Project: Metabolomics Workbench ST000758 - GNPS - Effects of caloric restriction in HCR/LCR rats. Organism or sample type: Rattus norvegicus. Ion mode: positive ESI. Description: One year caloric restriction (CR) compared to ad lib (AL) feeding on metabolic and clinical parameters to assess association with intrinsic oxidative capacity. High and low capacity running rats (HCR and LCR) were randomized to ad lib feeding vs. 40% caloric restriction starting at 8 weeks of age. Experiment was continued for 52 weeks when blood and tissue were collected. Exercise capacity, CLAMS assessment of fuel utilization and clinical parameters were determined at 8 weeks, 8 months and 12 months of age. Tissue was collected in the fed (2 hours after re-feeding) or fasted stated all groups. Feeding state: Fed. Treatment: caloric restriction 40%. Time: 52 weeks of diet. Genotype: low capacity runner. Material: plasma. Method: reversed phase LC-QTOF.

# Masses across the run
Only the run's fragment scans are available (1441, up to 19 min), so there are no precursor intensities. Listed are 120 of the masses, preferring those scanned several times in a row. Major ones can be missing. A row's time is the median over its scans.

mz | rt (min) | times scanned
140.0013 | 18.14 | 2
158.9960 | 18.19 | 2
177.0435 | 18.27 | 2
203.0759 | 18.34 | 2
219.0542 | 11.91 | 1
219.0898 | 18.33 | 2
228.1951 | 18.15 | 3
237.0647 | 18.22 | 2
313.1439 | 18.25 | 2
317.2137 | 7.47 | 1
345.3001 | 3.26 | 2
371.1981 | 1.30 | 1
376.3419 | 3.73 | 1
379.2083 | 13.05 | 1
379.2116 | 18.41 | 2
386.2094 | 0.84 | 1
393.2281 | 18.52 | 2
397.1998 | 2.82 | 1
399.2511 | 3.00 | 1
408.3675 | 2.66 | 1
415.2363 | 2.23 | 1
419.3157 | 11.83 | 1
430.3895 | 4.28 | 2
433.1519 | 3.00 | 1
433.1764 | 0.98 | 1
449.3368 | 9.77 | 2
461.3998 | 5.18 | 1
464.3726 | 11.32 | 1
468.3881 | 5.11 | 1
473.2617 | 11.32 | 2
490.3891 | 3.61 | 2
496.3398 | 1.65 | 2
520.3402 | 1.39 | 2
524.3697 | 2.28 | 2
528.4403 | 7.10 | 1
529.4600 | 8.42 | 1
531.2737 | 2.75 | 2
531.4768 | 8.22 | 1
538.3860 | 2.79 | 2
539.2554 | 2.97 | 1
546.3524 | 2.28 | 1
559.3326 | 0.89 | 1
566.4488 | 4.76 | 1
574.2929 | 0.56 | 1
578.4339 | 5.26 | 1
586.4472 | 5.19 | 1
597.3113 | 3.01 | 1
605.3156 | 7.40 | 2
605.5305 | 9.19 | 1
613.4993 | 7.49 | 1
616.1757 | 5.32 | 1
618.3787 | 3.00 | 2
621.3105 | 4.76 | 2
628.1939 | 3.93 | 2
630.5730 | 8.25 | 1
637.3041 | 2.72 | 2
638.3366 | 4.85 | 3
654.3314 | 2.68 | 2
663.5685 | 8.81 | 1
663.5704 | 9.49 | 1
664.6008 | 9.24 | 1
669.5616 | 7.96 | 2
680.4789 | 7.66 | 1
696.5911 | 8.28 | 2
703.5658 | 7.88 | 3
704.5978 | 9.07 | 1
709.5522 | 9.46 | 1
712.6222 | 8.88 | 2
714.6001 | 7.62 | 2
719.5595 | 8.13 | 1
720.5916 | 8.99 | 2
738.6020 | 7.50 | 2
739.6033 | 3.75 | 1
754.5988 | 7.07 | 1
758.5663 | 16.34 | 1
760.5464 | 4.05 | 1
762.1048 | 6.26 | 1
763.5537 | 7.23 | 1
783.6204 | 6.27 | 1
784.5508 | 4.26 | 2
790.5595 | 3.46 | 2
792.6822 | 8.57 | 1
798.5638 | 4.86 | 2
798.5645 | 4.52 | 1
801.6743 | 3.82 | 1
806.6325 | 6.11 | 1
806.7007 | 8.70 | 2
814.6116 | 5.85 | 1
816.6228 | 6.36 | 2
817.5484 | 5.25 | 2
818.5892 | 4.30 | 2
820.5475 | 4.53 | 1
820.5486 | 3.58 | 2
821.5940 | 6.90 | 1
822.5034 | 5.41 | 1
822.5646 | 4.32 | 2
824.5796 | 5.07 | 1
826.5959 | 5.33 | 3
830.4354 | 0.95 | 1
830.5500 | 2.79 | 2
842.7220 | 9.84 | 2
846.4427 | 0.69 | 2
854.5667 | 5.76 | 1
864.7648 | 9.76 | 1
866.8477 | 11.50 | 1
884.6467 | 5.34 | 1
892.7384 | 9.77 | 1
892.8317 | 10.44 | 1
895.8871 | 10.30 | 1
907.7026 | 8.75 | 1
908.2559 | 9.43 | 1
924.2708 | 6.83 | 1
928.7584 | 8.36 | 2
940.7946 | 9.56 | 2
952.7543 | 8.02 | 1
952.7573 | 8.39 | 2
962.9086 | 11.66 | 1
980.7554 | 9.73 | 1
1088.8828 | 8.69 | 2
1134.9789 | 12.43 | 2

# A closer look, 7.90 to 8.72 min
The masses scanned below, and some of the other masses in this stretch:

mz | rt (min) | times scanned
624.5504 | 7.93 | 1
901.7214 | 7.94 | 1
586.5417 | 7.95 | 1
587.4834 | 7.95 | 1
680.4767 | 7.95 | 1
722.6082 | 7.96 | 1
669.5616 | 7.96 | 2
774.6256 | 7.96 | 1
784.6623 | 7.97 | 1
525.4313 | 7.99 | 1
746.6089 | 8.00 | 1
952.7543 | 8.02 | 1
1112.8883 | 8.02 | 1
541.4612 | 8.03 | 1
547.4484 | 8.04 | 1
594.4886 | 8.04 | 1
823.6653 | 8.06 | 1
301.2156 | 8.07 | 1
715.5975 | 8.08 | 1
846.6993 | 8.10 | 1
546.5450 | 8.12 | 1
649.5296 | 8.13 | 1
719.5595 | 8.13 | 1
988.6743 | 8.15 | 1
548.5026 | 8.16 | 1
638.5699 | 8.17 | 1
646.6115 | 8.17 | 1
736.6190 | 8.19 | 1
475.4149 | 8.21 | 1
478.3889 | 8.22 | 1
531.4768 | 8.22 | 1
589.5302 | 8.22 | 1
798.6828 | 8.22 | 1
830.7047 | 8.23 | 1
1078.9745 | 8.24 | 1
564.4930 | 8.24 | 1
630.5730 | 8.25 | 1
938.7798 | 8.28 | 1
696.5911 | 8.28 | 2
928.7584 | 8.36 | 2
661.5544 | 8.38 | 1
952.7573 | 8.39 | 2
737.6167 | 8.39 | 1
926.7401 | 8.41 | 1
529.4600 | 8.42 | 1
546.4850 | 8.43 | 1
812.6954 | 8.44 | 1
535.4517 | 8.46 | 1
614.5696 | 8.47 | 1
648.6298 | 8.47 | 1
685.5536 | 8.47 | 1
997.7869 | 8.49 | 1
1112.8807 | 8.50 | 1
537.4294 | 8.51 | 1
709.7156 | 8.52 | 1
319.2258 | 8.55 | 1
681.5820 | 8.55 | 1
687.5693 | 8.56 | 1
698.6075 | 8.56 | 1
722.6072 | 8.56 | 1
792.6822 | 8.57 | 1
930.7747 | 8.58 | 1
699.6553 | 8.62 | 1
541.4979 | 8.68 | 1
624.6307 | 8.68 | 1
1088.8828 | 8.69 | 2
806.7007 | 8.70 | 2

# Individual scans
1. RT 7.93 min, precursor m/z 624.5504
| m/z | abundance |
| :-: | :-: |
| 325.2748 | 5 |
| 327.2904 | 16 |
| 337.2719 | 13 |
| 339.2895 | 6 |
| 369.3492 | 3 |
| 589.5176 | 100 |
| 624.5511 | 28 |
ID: Mass differences fit H2O + NH3 to 589.5176. Formula candidates: C37H74N3O2S+ 0.19.

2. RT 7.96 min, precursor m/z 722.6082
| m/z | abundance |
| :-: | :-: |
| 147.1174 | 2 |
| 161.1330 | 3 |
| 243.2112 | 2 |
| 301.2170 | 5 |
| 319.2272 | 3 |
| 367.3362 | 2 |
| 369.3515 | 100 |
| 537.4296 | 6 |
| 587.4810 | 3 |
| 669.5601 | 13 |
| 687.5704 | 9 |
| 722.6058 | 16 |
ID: [M+NH4]+ of CE 20:4;O2, C47H76O4. Estimated probability 0.93.
Peak formulas, by exact mass:
722.6058: C47H80NO4+ (precursor)
687.5704: C47H75O3+
669.5601: C47H73O2+
537.4296: C36H57O3+
369.3515: C27H45+
301.2170: C20H29O2+

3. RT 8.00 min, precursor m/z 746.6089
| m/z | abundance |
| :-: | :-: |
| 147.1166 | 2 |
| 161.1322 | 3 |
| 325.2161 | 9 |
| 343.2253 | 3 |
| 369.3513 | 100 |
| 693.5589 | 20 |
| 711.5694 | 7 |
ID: Probably CE 22:6;O2, C49H76O4, as [M+NH4]+. Estimated probability 0.83.
Peak formulas, by exact mass:
711.5694: C49H75O3+
693.5589: C49H73O2+
369.3513: C27H45+
325.2161: C22H29O2+

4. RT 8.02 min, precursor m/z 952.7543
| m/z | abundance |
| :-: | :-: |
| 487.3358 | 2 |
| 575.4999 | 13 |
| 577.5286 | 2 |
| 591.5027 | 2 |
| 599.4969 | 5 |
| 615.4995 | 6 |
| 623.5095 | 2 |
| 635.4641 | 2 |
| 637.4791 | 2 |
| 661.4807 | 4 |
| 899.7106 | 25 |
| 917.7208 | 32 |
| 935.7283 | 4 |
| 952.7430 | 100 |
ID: Mass differences fit NH3 to 935.7283, H2O + NH3 to 917.7208.

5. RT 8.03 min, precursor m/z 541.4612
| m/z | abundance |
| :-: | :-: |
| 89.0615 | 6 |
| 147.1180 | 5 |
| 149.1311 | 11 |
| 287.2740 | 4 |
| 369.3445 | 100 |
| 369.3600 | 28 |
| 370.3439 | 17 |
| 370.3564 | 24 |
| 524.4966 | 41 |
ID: Ion formula probably C36H61O3+.

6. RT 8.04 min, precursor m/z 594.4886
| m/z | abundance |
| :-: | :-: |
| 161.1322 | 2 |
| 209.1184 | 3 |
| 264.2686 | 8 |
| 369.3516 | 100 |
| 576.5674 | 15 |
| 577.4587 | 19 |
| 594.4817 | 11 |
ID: Likely formula C39H60O3 ([M+NH4]+, ion C39H64NO3+). Estimated probability 0.98. Likely class: Steroids and steroid derivatives.
Peak formulas, by exact mass:
369.3516: C27H45+
264.2686: C18H34N+
Possible structures for C39H60O3 [M+NH4]+ (probability):
CC(C)CCCC(C)C1CCC2C3CC=C4CC(OC(=O)CCCCCOc5ccccc5)CCC4(C)C3CCC12C (21%)
CCCCCOc1ccc(C(=O)OC2CCC3(C)C(=CCC4C3CCC3(C)C(C(C)CCCC(C)C)CCC43)C2)cc1 (19%)
CCCCCCCCC1CCC2C3CC=C4CC(OC(=O)Oc5ccc(CCCCC)cc5)CCC4(C)C3CCC12C (14%)
other (46%)

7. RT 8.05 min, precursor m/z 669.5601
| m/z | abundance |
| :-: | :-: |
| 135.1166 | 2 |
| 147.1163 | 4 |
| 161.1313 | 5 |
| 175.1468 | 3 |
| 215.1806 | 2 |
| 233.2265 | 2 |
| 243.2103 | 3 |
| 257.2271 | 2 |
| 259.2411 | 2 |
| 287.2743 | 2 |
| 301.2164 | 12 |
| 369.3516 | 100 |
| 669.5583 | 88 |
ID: Elutes with scan 2, and together they fit one molecule, C47H76O4, as [M+NH4]+ there and [M+H-2H2O]+ here. Without that clue: Tentatively CC(C=CC1=C(C)CCCC1(C)C)=CC=CC(C)=CC(=O)OC1CCC2(C)C(=CCC3C2CCC2(C)C(C(C)CCCC(C)C)CCC32)C1 or a related isomer (C47H72O2, [M+H]+). Estimated probability 0.51.
Peak formulas, by exact mass:
669.5583: C47H73O2+ (precursor)
369.3516: C27H45+
301.2164: C20H29O2+
Possible structures for C47H72O2 [M+H]+ (probability):
CC(C=CC1=C(C)CCCC1(C)C)=CC=CC(C)=CC(=O)OC1CCC2(C)C(=CCC3C2CCC2(C)C(C(C)CCCC(C)C)CCC32)C1 (21%)
CC(C=CC1=C(C)CCCC1(C)C)=CC=CC(C)=CC(=O)OC1CCC2(C)C(=CCC3C4CC(C(C)CCCC(C)C)CC4(C)CCC32)C1 (11%)
other (68%)

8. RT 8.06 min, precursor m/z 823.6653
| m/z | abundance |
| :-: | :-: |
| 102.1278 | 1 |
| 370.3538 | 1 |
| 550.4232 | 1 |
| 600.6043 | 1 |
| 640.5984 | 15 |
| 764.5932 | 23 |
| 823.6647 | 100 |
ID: Likely formula C46H93N2O6P ([M+Na]+, ion C46H93N2NaO6P+). Estimated probability 0.90. Likely class: Sphingolipids.
Peak formulas, by exact mass:
823.6647: C46H93N2NaO6P+ (precursor)
764.5932: C43H84NNaO6P+

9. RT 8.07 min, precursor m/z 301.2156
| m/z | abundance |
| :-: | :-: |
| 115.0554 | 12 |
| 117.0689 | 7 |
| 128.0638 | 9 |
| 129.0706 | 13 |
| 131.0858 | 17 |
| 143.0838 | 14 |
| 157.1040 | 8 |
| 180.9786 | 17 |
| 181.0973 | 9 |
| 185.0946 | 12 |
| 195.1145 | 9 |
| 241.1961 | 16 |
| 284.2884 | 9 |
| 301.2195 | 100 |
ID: Mass differences fit C2H4O2 to 241.1961. Fragments with one fitting formula: 131.0858 C10H11+, 129.0706 C10H9+, 115.0554 C9H7+.

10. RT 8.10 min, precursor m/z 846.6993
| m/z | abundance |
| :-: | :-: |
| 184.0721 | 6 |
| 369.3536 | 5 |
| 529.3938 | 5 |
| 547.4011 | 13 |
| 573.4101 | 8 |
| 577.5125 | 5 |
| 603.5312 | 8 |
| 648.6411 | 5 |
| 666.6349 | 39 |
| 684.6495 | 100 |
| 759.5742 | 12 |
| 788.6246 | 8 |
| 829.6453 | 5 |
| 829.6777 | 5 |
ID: Probably HexCer 42:0;O4, C48H95NO10, as [M+H]+. This scan alone may not settle the call. Estimated probability 0.88.
Peak formulas, by exact mass:
829.6777: C48H93O10+
788.6246: C44H86NO10+
684.6495: C42H86NO5+
666.6349: C46H82O2+•
369.3536: C27H45+

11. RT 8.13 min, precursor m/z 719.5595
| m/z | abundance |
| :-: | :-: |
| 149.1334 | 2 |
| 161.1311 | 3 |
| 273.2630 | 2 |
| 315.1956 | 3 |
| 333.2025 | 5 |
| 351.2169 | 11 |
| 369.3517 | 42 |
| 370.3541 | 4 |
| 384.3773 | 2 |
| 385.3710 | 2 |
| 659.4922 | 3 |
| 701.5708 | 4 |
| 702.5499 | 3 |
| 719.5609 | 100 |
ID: A weak lead: CE 20:5;O3, C47H74O5, [M+H]+. Estimated probability 0.52.
Peak formulas, by exact mass:
719.5609: C47H75O5+ (precursor)
385.3710: C24H49O3+
369.3517: C27H45+
351.2169: C20H31O5+
315.1956: C20H27O3+
149.1334: C11H17+

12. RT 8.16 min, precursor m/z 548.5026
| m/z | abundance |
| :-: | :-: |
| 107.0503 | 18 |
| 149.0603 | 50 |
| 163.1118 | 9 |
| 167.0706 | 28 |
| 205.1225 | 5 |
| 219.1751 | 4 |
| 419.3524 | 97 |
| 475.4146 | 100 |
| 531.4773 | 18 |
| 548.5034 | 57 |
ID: Ion formula C35H66NO3+; adduct and structure open. Estimated probability 1.00. Likely class: Fatty Acyls.
Peak formulas, by exact mass:
548.5034: C35H66NO3+ (precursor)
531.4773: C35H63O3+
475.4146: C31H55O3+
419.3524: C27H47O3+
219.1751: C15H23O+
205.1225: C13H17O2+
167.0706: C9H11O3+
163.1118: C11H15O+
149.0603: C9H9O2+
107.0503: C7H7O+

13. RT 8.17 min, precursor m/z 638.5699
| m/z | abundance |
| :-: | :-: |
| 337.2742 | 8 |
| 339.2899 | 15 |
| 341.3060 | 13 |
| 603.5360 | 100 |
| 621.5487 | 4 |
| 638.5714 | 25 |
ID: Likely formula C39H72O5 ([M+NH4]+, ion C39H76NO5+). Estimated probability 0.96. Likely class: Glycerolipids.
Peak formulas, by exact mass:
638.5714: C39H76NO5+ (precursor)
603.5360: C39H71O4+
341.3060: C21H41O3+
339.2899: C21H39O3+
337.2742: C21H37O3+

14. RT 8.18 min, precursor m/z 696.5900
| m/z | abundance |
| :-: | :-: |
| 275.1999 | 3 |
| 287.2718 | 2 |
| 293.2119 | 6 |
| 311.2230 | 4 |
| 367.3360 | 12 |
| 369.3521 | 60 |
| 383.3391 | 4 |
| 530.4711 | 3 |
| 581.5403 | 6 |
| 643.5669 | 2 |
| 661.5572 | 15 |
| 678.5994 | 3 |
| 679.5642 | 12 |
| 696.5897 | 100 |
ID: Likely formula C45H74O4 ([M+NH4]+, ion C45H78NO4+). Estimated probability 0.94. Likely class: Steroids and steroid derivatives.
Peak formulas, by exact mass:
696.5897: C45H78NO4+ (precursor)
679.5642: C45H75O4+
661.5572: C45H73O3+
369.3521: C27H45+
367.3360: C27H43+
311.2230: C18H31O4+
293.2119: C18H29O3+
275.1999: C18H27O2+

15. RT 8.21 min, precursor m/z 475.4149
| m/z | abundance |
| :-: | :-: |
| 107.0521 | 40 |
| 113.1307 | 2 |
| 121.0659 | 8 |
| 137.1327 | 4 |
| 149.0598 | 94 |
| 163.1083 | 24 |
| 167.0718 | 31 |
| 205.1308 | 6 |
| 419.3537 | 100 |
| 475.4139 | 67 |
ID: Tentatively octadecyl 3-(3-tert-butyl-4-hydroxyphenyl)propanoate, CCCCCCCCCCCCCCCCCCOC(=O)CCc1ccc(O)c(C(C)(C)C)c1 or a related isomer (C31H54O3, [M+H]+). Estimated probability 0.58. Likely class: Fatty Acyls.
Peak formulas, by exact mass:
475.4139: C31H55O3+ (precursor)
419.3537: C27H47O3+
149.0598: C9H9O2+
121.0659: C8H9O+

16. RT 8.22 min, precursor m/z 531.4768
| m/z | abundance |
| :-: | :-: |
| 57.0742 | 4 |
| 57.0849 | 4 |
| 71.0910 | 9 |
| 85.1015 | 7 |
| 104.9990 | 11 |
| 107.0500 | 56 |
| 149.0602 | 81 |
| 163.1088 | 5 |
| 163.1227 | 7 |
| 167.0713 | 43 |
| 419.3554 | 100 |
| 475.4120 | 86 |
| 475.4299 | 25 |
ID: [M+H]+ of C35H62O3; probably Irganox 1076, CCCCCCCCCCCCCCCCCCOC(=O)CCc1cc(C(C)(C)C)c(O)c(C(C)(C)C)c1 or a near isomer. Estimated probability 0.76. Likely class: Fatty Acyls.
Peak formulas, by exact mass:
419.3554: C27H47O3+
167.0713: C9H11O3+
149.0602: C9H9O2+
107.0500: C7H7O+
85.1015: C6H13+

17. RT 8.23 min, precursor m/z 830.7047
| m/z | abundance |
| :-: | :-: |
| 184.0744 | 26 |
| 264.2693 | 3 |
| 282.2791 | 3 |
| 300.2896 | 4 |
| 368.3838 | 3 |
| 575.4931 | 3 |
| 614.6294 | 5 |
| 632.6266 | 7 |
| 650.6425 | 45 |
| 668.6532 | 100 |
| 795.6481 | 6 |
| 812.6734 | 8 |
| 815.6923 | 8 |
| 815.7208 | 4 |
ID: Likely formula C48H95NO9 ([M+H]+, ion C48H96NO9+). Estimated probability 0.92. Likely class: Sphingolipids.
Peak formulas, by exact mass:
668.6532: C42H86NO4+

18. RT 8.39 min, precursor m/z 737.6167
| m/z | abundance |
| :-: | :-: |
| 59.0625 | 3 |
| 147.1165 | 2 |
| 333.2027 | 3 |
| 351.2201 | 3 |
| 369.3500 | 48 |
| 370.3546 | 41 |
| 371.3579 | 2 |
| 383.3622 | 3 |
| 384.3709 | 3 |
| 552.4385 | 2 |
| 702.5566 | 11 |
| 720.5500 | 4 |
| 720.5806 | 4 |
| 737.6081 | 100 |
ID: Formula candidates: C40H86N2O7P+ 0.16.

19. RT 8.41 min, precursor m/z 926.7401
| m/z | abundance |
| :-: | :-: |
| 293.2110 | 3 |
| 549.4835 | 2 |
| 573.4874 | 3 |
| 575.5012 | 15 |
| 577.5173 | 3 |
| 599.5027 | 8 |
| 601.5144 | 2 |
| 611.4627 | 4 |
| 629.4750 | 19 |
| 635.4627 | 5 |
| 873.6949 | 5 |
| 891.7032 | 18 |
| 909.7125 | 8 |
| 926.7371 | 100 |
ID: Mass differences fit NH3 to 909.7125, H2O + NH3 to 891.7032.

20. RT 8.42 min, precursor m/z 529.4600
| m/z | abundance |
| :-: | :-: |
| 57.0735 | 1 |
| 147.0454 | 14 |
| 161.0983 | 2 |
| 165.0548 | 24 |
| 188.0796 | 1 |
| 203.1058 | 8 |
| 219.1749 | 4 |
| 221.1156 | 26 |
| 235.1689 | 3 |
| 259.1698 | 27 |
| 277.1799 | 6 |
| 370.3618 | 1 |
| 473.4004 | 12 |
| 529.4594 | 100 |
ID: Tentatively CCCCCCCCCCCCCCCCCCOC(=O)C=Cc1cc(C(C)(C)C)c(O)c(C(C)(C)C)c1 or a related isomer (C35H60O3, [M+H]+). Estimated probability 0.68.
Peak formulas, by exact mass:
529.4594: C35H61O3+ (precursor)
473.4004: C31H53O3+
277.1799: C17H25O3+
259.1698: C17H23O2+
235.1689: C15H23O2+
219.1749: C15H23O+
165.0548: C9H9O3+
147.0454: C9H7O2+

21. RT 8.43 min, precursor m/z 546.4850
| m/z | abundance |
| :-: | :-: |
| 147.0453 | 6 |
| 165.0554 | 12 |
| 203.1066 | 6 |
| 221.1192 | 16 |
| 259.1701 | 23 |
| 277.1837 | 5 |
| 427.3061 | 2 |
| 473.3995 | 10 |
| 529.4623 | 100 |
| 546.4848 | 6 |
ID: Elutes with scan 20, and together they fit one molecule, C35H60O3, as [M+H]+ there and [M+NH4]+ here. Tentatively CCCCCCCCCCCCCCCCCCOC(=O)C=Cc1cc(C(C)(C)C)c(O)c(C(C)(C)C)c1 or a related isomer (C35H60O3, [M+NH4]+). Estimated probability 0.67.
Peak formulas, by exact mass:
546.4848: C35H64NO3+ (precursor)
529.4623: C35H61O3+
473.3995: C31H53O3+
259.1701: C17H23O2+
221.1192: C13H17O3+
203.1066: C13H15O2+
165.0554: C9H9O3+
147.0453: C9H7O2+

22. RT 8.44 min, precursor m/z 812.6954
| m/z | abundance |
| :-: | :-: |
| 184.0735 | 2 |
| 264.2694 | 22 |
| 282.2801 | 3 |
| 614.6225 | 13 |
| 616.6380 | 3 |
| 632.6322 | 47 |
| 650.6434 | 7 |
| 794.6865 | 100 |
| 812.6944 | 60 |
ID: Likely formula C48H93NO8 ([M+H]+, ion C48H94NO8+). Estimated probability 1.00. Likely class: Sphingolipids.
Peak formulas, by exact mass:
812.6944: C48H94NO8+ (precursor)
794.6865: C48H92NO7+
650.6434: C42H84NO3+
632.6322: C42H82NO2+
614.6225: C42H80NO+
264.2694: C18H34N+

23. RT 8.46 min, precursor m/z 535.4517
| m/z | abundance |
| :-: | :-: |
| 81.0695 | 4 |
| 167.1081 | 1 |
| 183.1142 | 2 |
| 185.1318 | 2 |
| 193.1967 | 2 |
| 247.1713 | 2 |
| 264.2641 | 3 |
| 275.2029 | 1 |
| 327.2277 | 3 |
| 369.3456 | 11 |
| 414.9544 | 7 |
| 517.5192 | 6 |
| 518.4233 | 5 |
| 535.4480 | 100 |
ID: Fragments with one fitting formula: 167.1081 C10H15O2+, 81.0695 C6H9+.

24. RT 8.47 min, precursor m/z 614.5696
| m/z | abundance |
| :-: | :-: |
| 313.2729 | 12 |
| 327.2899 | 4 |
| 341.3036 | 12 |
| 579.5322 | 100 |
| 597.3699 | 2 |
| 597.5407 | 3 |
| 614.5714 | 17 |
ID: Ion formula C37H76NO5+; adduct and structure open. This scan alone may not settle the call.

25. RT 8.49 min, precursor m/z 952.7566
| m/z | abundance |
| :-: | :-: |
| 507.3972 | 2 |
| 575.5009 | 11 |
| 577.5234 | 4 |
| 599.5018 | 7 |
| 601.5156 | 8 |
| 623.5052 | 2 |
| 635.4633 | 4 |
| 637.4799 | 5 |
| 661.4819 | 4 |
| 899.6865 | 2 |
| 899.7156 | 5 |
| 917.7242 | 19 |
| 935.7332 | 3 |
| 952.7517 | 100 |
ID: Mass differences fit NH3 to 935.7332, H2O + NH3 to 917.7242.

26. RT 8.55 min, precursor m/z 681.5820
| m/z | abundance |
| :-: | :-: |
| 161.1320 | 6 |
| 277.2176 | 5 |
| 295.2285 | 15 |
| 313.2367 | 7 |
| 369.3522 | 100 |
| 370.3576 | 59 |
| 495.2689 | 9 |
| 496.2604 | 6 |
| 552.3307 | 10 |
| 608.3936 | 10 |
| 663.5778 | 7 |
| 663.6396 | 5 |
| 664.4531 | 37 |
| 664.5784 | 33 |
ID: Ion formula probably C45H77O4+. Estimated probability 0.77. Likely class: Steroids and steroid derivatives.
Peak formulas, by exact mass:
664.5784: C45H76O3+•
369.3522: C27H45+
313.2367: C18H33O4+
295.2285: C18H31O3+
277.2176: C18H29O2+
161.1320: C12H17+

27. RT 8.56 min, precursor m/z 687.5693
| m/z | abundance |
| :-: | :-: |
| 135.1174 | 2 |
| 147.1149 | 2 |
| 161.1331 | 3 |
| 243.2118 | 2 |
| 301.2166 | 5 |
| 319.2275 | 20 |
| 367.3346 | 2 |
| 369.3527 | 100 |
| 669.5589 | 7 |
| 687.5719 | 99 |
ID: Formula candidates: C45H76NaO3+ 0.26.

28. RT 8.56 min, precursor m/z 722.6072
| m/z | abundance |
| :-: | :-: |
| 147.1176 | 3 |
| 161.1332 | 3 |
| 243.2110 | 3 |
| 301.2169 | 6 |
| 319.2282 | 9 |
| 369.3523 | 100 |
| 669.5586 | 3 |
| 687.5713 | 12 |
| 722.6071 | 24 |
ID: [M+NH4]+ of CE 20:4;O2, C47H76O4. Estimated probability 0.93.
Peak formulas, by exact mass:
722.6071: C47H80NO4+ (precursor)
687.5713: C47H75O3+
369.3523: C27H45+
319.2282: C20H31O3+
301.2169: C20H29O2+

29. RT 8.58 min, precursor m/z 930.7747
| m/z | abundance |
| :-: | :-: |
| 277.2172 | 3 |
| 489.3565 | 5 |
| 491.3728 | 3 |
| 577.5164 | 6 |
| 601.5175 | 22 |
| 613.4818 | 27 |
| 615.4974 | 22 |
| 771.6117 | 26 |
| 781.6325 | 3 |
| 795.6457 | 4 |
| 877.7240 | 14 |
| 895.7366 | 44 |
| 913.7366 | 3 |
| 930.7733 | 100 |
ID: Likely formula C57H100O8 ([M+NH4]+, ion C57H104NO8+). Estimated probability 0.94. Likely class: Glycerolipids.
Peak formulas, by exact mass:
930.7733: C57H104NO8+ (precursor)
895.7366: C57H99O7+
771.6117: C48H83O7+
615.4974: C39H67O5+
613.4818: C39H65O5+
601.5175: C39H69O4+
491.3728: C30H51O5+
489.3565: C30H49O5+
277.2172: C18H29O2+

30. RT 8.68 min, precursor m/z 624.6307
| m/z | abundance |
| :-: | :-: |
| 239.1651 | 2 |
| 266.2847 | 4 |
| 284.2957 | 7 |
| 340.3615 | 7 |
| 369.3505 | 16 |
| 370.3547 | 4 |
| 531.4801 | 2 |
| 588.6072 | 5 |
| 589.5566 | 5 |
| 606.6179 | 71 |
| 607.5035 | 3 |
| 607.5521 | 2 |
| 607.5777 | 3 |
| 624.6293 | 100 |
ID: A weak lead: Cer 40:0;O2, C40H81NO3, [M+H]+. Estimated probability 0.60.
Peak formulas, by exact mass:
624.6293: C40H82NO3+ (precursor)
606.6179: C40H80NO2+
588.6072: C40H78NO+
284.2957: C18H38NO+
266.2847: C18H36N+

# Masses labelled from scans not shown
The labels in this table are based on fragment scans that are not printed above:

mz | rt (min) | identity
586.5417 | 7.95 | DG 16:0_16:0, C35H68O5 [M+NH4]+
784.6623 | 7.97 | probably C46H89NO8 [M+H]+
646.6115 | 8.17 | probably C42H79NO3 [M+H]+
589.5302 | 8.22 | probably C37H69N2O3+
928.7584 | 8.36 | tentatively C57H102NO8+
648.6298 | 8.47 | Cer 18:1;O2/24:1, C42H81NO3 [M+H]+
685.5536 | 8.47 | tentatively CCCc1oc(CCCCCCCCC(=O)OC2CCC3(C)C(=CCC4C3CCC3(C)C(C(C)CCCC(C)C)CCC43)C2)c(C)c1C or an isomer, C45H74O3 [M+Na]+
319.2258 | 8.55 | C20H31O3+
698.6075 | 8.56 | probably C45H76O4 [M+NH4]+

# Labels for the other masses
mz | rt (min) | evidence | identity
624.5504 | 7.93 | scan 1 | unknown
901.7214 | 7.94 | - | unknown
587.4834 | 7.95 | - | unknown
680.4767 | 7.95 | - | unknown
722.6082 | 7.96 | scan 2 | CE 20:4;O2, C47H76O4 [M+NH4]+
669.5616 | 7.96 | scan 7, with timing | tentatively CC(C=CC1=C(C)CCCC1(C)C)=CC=CC(C)=CC(=O)OC1CCC2(C)C(=CCC3C2CCC2(C)C(C(C)CCCC(C)C)CCC32)C1 or an isomer, C47H72O2 [M+H]+, though it may just be [M+H-2H2O]+ of the molecule that gives 722.6082 (CE 20:4;O2)
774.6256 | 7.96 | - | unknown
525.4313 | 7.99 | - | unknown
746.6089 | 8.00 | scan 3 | likely CE 22:6;O2, C49H76O4 [M+NH4]+
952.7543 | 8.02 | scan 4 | unknown
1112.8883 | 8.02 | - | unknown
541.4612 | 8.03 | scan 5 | tentatively C36H61O3+
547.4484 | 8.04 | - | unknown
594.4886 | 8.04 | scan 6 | probably C39H60O3 [M+NH4]+
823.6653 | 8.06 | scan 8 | probably C46H93N2O6P [M+Na]+
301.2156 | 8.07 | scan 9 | unknown
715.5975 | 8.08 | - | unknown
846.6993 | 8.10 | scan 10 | likely HexCer 42:0;O4, C48H95NO10 [M+H]+
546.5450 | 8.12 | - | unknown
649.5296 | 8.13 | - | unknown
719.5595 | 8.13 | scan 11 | tentatively CE 20:5;O3, C47H74O5 [M+H]+
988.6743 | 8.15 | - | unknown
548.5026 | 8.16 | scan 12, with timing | probably [M+NH4]+ of the molecule that gives 531.4768 (likely Irganox 1076 or an isomer), usually a lab contaminant
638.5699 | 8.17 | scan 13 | probably C39H72O5 [M+NH4]+
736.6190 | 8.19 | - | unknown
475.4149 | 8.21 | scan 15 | tentatively octadecyl 3-(3-tert-butyl-4-hydroxyphenyl)propanoate or an isomer, C31H54O3 [M+H]+, usually a lab contaminant
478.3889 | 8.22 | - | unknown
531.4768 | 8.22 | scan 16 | likely Irganox 1076 or an isomer, C35H62O3 [M+H]+, usually a lab contaminant
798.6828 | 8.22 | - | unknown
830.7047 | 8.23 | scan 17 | probably C48H95NO9 [M+H]+
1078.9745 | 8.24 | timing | probably [2M+NH4]+ of the molecule that gives 531.4768 (likely Irganox 1076 or an isomer), usually a lab contaminant
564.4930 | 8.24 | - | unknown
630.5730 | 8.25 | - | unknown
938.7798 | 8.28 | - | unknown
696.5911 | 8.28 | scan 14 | probably C45H74O4 [M+NH4]+
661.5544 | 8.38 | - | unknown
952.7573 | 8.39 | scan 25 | unknown
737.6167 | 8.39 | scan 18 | unknown
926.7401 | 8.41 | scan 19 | unknown
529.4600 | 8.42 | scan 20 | tentatively CCCCCCCCCCCCCCCCCCOC(=O)C=Cc1cc(C(C)(C)C)c(O)c(C(C)(C)C)c1 or an isomer, C35H60O3 [M+H]+, usually a lab contaminant
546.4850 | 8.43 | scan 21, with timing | probably [M+NH4]+ of the molecule that gives 529.4600 (C35H60O3), usually a lab contaminant
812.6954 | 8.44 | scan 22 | probably C48H93NO8 [M+H]+
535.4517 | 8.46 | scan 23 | unknown
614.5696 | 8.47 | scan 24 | probably C37H76NO5+
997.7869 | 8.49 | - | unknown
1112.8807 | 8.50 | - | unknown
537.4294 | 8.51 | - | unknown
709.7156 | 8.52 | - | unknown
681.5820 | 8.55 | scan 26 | tentatively C45H77O4+
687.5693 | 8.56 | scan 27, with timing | probably [M+H-H2O]+ of the molecule that gives 722.6072 (CE 20:4;O2)
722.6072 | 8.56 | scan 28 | CE 20:4;O2, C47H76O4 [M+NH4]+
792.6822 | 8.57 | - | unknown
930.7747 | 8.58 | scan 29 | probably C57H100O8 [M+NH4]+
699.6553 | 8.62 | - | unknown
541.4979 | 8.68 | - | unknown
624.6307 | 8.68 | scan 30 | tentatively Cer 40:0;O2, C40H81NO3 [M+H]+
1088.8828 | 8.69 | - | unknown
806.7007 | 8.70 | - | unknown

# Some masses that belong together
- At 8.22 min, 3 masses probably come from one molecule, likely Irganox 1076 or an isomer (C35H62O3), usually a lab contaminant: 531.4768 [M+H]+, 548.5026 [M+NH4]+ and 1078.9745 [2M+NH4]+.
- At 8.42 min, 2 masses probably come from one molecule, tentatively CCCCCCCCCCCCCCCCCCOC(=O)C=Cc1cc(C(C)(C)C)c(O)c(C(C)(C)C)c1 or an isomer (C35H60O3), usually a lab contaminant: 529.4600 [M+H]+ and 546.4850 [M+NH4]+.
- At 8.56 min, 2 masses probably come from one molecule, CE 20:4;O2 (C47H76O4): 722.6072 [M+NH4]+ and 687.5693 [M+H-H2O]+.